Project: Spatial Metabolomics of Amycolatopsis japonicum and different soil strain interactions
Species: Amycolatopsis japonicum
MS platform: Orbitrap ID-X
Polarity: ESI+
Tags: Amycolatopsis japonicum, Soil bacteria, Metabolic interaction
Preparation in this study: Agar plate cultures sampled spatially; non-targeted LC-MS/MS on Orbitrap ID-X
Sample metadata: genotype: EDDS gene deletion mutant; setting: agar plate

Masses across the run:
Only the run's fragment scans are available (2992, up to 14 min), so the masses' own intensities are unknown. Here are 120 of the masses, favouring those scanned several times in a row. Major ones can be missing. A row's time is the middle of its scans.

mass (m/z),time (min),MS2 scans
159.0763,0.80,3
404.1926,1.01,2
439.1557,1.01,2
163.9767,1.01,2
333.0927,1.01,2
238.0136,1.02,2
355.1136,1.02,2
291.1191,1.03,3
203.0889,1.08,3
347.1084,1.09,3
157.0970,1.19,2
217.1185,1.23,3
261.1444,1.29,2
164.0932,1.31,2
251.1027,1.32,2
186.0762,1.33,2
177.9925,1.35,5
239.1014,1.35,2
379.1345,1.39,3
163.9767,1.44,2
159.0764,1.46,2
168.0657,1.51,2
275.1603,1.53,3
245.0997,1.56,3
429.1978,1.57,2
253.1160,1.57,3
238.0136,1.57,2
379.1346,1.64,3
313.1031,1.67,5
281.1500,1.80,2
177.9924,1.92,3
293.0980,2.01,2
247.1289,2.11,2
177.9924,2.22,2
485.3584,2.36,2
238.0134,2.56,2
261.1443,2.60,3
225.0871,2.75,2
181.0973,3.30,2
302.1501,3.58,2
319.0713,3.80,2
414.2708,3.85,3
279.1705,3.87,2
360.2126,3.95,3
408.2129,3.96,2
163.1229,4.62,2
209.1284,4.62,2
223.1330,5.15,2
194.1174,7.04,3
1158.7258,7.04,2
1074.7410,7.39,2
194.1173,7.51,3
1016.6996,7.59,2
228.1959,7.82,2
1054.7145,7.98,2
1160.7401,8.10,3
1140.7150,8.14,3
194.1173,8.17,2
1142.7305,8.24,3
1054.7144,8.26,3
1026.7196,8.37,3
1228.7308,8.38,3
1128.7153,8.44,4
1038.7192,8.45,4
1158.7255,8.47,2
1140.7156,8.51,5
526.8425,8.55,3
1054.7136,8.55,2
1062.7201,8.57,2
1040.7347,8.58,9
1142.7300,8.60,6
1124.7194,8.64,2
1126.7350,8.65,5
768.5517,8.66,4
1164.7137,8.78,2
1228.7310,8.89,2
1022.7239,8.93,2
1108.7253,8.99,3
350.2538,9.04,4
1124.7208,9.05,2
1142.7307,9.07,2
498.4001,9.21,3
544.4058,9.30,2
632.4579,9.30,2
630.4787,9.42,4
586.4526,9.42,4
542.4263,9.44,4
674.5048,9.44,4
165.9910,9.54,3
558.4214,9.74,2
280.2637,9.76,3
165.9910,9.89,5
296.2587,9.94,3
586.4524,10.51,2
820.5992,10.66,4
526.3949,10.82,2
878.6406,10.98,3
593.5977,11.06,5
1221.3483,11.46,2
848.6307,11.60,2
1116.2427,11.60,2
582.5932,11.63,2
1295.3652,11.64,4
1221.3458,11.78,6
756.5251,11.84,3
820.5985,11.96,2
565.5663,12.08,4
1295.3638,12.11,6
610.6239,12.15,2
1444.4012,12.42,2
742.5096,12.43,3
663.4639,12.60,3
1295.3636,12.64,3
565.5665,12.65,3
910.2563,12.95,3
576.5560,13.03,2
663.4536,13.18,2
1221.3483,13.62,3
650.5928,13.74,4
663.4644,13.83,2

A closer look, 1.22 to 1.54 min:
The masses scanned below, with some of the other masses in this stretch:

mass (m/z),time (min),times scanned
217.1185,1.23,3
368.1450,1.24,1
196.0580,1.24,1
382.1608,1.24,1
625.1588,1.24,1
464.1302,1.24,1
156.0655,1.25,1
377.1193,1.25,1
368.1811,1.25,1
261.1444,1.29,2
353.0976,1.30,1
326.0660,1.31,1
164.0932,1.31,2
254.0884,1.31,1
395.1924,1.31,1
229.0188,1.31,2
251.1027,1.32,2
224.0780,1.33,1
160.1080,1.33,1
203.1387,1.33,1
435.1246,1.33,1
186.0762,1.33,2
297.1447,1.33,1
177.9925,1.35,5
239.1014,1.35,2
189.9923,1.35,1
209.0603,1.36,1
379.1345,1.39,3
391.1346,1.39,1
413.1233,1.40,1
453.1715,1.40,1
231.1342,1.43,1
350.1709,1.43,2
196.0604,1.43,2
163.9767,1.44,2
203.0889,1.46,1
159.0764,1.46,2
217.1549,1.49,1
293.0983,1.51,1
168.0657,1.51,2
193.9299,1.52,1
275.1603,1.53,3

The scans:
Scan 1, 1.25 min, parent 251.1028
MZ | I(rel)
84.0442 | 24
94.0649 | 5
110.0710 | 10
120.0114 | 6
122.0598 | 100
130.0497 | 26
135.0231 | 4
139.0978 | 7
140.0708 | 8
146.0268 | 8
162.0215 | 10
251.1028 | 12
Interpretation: The ion is C12H15N2O4+. Confidence 1.00. Likely class: Carboxylic acids and derivatives.
Fragment ions: 251.1028: C12H15N2O4+ (precursor); 140.0708: C7H10NO2+; 130.0497: C5H8NO3+; 122.0598: C7H8NO+; 94.0649: C6H8N+; 84.0442: C4H6NO+

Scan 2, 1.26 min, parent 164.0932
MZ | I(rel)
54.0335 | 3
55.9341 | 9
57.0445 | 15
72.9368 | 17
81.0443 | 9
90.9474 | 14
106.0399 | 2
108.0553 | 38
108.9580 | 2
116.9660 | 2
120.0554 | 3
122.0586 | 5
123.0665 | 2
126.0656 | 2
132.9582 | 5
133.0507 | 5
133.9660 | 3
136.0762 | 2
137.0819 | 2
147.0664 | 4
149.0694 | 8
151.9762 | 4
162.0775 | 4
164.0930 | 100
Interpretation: C7H10N5+; most likely C7H9N5 as [M+H]+. No structure assigned. Confidence 0.98.
Fragment ions: 164.0930: C7H10N5+ (precursor); 149.0694: C6H7N5+•; 147.0664: C7H7N4+; 137.0819: C6H9N4+; 133.0507: C6H5N4+; 123.0665: C5H7N4+; 122.0586: C5H6N4+•; 120.0554: C6H6N3+; 108.0553: C5H6N3+; 106.0399: C5H4N3+; 81.0443: C4H5N2+; 57.0445: C2H5N2+; 54.0335: C3H4N+

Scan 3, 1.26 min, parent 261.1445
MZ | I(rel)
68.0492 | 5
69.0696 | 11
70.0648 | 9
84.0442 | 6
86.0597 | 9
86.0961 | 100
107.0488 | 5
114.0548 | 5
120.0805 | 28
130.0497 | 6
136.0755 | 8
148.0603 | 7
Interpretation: Formula C11H20N2O5, ion [M+H]+. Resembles Leu-Glu (CC(C)CC(N)C(=O)NC(CCC(=O)O)C(=O)O) but not peak for peak; possibly an isomer. Alternative with the same formula: Isoleucylglutamate (CCC(C)C(N)C(=O)NC(CCC(=O)O)C(=O)O). (Organic acids and derivatives / Carboxylic acids and derivatives).
Fragment ions: 148.0603: C5H10NO4+; 136.0755: C8H10NO+; 130.0497: C5H8NO3+; 107.0488: C7H7O+; 86.0961: C5H12N+; 84.0442: C4H6NO+; 70.0648: C4H8N+; 69.0696: C5H9+

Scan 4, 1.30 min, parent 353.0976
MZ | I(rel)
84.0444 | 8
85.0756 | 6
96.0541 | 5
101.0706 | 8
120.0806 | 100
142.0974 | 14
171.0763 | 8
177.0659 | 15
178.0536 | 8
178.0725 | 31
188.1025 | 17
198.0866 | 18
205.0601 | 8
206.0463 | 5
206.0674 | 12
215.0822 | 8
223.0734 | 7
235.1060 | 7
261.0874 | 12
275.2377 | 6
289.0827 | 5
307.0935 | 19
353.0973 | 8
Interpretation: Best ion formula, uncertain: C15H17N2O8+. A better scan would help confirm this. Confidence 0.88.
Fragment ions: 353.0973: C15H17N2O8+ (precursor); 261.0874: C13H13N2O4+; 206.0674: C10H10N2O3+•; 205.0601: C10H9N2O3+; 178.0725: C9H10N2O2+•; 177.0659: C9H9N2O2+; 171.0763: C7H11N2O3+; 120.0806: C8H10N+; 101.0706: C4H9N2O+; 85.0756: C4H9N2+; 84.0444: C4H6NO+

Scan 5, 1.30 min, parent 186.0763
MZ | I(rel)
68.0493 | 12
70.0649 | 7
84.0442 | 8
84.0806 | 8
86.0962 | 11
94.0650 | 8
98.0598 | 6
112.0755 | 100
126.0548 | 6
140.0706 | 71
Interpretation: The ion is C8H12NO4+. Confidence 1.00.
Fragment ions: 140.0706: C7H10NO2+; 126.0548: C6H8NO2+; 112.0755: C6H10NO+; 98.0598: C5H8NO+; 94.0650: C6H8N+; 86.0962: C5H12N+; 84.0806: C5H10N+; 84.0442: C4H6NO+; 70.0649: C4H8N+; 68.0493: C4H6N+

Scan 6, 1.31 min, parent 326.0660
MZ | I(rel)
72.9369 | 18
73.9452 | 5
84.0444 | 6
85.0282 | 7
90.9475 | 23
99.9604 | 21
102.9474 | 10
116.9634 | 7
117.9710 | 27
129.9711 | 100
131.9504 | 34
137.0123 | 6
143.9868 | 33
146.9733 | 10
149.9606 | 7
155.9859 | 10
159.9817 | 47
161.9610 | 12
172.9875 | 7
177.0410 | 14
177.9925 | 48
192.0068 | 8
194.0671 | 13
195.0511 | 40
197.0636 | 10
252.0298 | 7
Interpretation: Likely inorganic or metal-containing ion. Confidence 0.80.

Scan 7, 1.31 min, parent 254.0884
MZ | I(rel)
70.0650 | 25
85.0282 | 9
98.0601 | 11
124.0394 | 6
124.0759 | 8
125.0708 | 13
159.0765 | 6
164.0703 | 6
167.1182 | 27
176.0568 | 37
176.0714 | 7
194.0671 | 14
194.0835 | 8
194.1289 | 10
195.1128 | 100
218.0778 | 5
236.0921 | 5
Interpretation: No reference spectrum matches. No confident formula. Losses from the precursor: C2H4O2 to 194.0671. Fragments with one fitting formula: 159.0765 C6H11N2O3+, 125.0708 C6H9N2O+, 124.0759 C7H10NO+, 124.0394 C6H6NO2+, 98.0601 C5H8NO+, 85.0282 C4H5O2+, 70.0650 C4H8N+. Commonly read as 70.0650 (proline immonium), though other structures fit.

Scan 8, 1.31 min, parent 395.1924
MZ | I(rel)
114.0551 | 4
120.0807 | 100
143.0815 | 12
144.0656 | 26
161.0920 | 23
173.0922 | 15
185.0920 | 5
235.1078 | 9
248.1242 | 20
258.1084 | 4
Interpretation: C18H27N4O6+; most likely C18H26N4O6 as [M+H]+. No structure assigned. Confidence 0.98. Likely class: Carboxylic acids and derivatives.
Fragment ions: 258.1084: C10H16N3O5+; 248.1242: C9H18N3O5+; 235.1078: C12H15N2O3+; 185.0920: C8H13N2O3+; 173.0922: C7H13N2O3+; 161.0920: C6H13N2O3+; 144.0656: C6H10NO3+; 143.0815: C6H11N2O2+; 120.0807: C8H10N+; 114.0551: C5H8NO2+

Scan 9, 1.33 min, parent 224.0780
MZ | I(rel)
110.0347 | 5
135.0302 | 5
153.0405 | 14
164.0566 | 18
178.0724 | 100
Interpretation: C8H10N5O3+; most likely C8H9N5O3 as [M+H]+. No structure assigned. Confidence 0.98.
Fragment ions: 178.0724: C7H8N5O+; 164.0566: C6H6N5O+; 153.0405: C5H5N4O2+; 135.0302: C5H3N4O+; 110.0347: C4H4N3O+
Structure candidates for C8H9N5O3 [M+H]+, most likely first: 2-[(6-oxo-1,7-dihydropurin-2-yl)amino]propanoic acid, CC(Nc1nc2nc[nH]c2c(=O)[nH]1)C(=O)O 15%; N2-Carboxyethyl-guanine, O=C(O)CCNc1nc2nc[nH]c2c(=O)[nH]1 12%; something else 73%

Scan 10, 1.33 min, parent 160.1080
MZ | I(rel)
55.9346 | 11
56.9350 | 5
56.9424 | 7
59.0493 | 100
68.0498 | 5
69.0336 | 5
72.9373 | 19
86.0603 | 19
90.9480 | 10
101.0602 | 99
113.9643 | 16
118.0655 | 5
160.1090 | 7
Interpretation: C6H14N3O2+; most likely C6H13N3O2 as [M+H]+. No structure assigned. Confidence 0.96. Likely class: Carboxylic acids and derivatives.
Fragment ions: 160.1090: C6H14N3O2+ (precursor); 101.0602: C5H9O2+; 86.0603: C4H8NO+; 69.0336: C4H5O+; 68.0498: C4H6N+; 59.0493: C3H7O+
Structure candidates for C6H13N3O2 [M+H]+, most likely first: Guanidinobutyric acid methyl ester, COC(=O)CCCNC(=N)N 47%; something else 53%

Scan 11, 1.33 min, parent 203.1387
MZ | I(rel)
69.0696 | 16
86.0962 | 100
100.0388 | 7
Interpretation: The ion is C9H19N2O3+. Confidence 1.00. Likely class: Carboxylic acids and derivatives.
Fragment ions: 100.0388: C4H6NO2+; 86.0962: C5H12N+; 69.0696: C5H9+

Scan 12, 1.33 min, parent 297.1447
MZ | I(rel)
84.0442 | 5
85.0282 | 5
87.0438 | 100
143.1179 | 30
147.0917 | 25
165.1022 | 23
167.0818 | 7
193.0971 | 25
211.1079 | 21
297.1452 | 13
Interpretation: C14H21N2O5+ fits the precursor's mass; [M+H]+ of C14H20N2O5. Structure not assigned.
Fragment ions: 297.1452: C14H21N2O5+ (precursor); 211.1079: C10H15N2O3+; 193.0971: C10H13N2O2+; 167.0818: C8H11N2O2+; 165.1022: C9H13N2O+; 147.0917: C9H11N2+; 143.1179: C7H15N2O+; 87.0438: C4H7O2+; 85.0282: C4H5O2+; 84.0442: C4H6NO+

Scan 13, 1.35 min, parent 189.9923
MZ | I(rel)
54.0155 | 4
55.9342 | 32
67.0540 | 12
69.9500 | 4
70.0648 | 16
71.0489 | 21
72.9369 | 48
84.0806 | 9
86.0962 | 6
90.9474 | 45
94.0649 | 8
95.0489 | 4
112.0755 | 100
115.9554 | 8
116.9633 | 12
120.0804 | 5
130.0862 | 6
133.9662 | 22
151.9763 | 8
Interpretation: Likely inorganic or metal-containing ion. A better scan would help confirm this. Confidence 0.78.

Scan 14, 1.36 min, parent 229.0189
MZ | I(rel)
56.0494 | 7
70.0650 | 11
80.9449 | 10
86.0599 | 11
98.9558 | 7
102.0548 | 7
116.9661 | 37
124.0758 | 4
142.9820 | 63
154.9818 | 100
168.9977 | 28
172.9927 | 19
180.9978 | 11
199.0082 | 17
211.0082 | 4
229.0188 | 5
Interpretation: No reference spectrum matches. No confident formula. Losses from the precursor: CH2O to 199.0082, C2H4O2 to 168.9977.

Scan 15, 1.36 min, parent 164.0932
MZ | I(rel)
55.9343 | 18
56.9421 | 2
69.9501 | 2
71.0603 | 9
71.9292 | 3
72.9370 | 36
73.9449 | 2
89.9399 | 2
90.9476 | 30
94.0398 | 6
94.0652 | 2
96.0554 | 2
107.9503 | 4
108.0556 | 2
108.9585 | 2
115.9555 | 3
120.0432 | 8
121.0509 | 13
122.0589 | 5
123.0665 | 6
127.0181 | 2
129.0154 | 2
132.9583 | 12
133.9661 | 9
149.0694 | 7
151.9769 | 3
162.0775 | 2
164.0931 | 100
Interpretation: The ion is C7H10N5+. A better scan would help confirm this.

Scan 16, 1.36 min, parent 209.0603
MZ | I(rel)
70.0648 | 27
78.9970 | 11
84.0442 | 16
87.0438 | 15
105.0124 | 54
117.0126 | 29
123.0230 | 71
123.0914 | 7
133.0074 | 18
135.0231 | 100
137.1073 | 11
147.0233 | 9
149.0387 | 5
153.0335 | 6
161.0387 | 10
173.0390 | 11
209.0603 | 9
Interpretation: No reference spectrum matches. No confident formula. Losses from the precursor: 2 H2O to 173.0390. Fragments with one fitting formula: 87.0438 C4H7O2+, 84.0442 C4H6NO+, 70.0648 C4H8N+. Commonly read as 84.0442 (glutamate or glutamine fragment), 70.0648 (proline immonium), though other structures fit.

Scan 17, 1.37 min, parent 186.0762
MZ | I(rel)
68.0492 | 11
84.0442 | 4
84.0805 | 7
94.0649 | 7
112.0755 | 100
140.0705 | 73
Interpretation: The ion is C8H12NO4+. Confidence 1.00.
Fragment ions: 140.0705: C7H10NO2+; 112.0755: C6H10NO+; 94.0649: C6H8N+; 84.0805: C5H10N+; 84.0442: C4H6NO+; 68.0492: C4H6N+

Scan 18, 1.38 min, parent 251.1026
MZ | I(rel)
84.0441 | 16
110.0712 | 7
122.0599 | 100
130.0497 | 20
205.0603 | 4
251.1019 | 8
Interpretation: The ion is C12H15N2O4+. Confidence 1.00. Likely class: Carboxylic acids and derivatives.
Fragment ions: 251.1019: C12H15N2O4+ (precursor); 205.0603: C10H9N2O3+; 130.0497: C5H8NO3+; 122.0599: C7H8NO+; 84.0441: C4H6NO+

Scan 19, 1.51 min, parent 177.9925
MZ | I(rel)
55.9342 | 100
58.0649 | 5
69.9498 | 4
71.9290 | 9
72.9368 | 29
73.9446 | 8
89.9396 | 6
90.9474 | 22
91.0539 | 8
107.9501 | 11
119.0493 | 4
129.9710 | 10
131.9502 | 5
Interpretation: Likely inorganic or metal-containing ion. Confidence 0.80.

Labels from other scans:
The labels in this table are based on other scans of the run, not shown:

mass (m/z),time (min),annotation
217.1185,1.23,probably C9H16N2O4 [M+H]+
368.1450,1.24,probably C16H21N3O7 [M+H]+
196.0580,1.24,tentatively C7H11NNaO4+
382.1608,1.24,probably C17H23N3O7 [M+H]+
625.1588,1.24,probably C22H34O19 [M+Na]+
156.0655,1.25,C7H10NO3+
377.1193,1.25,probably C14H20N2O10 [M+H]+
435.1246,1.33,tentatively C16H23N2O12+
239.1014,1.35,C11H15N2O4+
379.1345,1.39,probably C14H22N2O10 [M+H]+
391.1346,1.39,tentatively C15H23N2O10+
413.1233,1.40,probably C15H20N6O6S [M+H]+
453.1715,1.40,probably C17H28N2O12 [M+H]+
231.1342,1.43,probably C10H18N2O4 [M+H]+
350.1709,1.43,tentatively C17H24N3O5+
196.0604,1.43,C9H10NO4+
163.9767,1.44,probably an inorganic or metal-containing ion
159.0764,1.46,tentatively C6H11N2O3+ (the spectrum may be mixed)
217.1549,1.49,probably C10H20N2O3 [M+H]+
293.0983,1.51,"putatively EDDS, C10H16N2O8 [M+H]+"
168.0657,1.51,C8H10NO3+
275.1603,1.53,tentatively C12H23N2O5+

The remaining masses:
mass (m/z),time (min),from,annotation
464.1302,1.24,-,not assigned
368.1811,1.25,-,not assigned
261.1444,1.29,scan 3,"tentatively Leu-Glu or an isomer, C11H20N2O5 [M+H]+"
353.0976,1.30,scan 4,tentatively C15H17N2O8+
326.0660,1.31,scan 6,probably an inorganic or metal-containing ion
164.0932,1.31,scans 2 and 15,probably C7H9N5 [M+H]+
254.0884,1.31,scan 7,not assigned
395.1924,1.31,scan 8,probably C18H26N4O6 [M+H]+
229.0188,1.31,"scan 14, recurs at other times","not assigned (perhaps background, or a peak's tail)"
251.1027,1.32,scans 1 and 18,C12H15N2O4+
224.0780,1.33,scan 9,probably C8H9N5O3 [M+H]+
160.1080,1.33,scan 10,probably C6H13N3O2 [M+H]+
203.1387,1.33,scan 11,C9H19N2O3+
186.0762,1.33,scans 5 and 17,C8H12NO4+
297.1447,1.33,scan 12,probably C14H20N2O5 [M+H]+
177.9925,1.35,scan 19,probably an inorganic or metal-containing ion
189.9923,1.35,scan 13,probably an inorganic or metal-containing ion
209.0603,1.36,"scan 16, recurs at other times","not assigned (perhaps background, or a peak's tail)"
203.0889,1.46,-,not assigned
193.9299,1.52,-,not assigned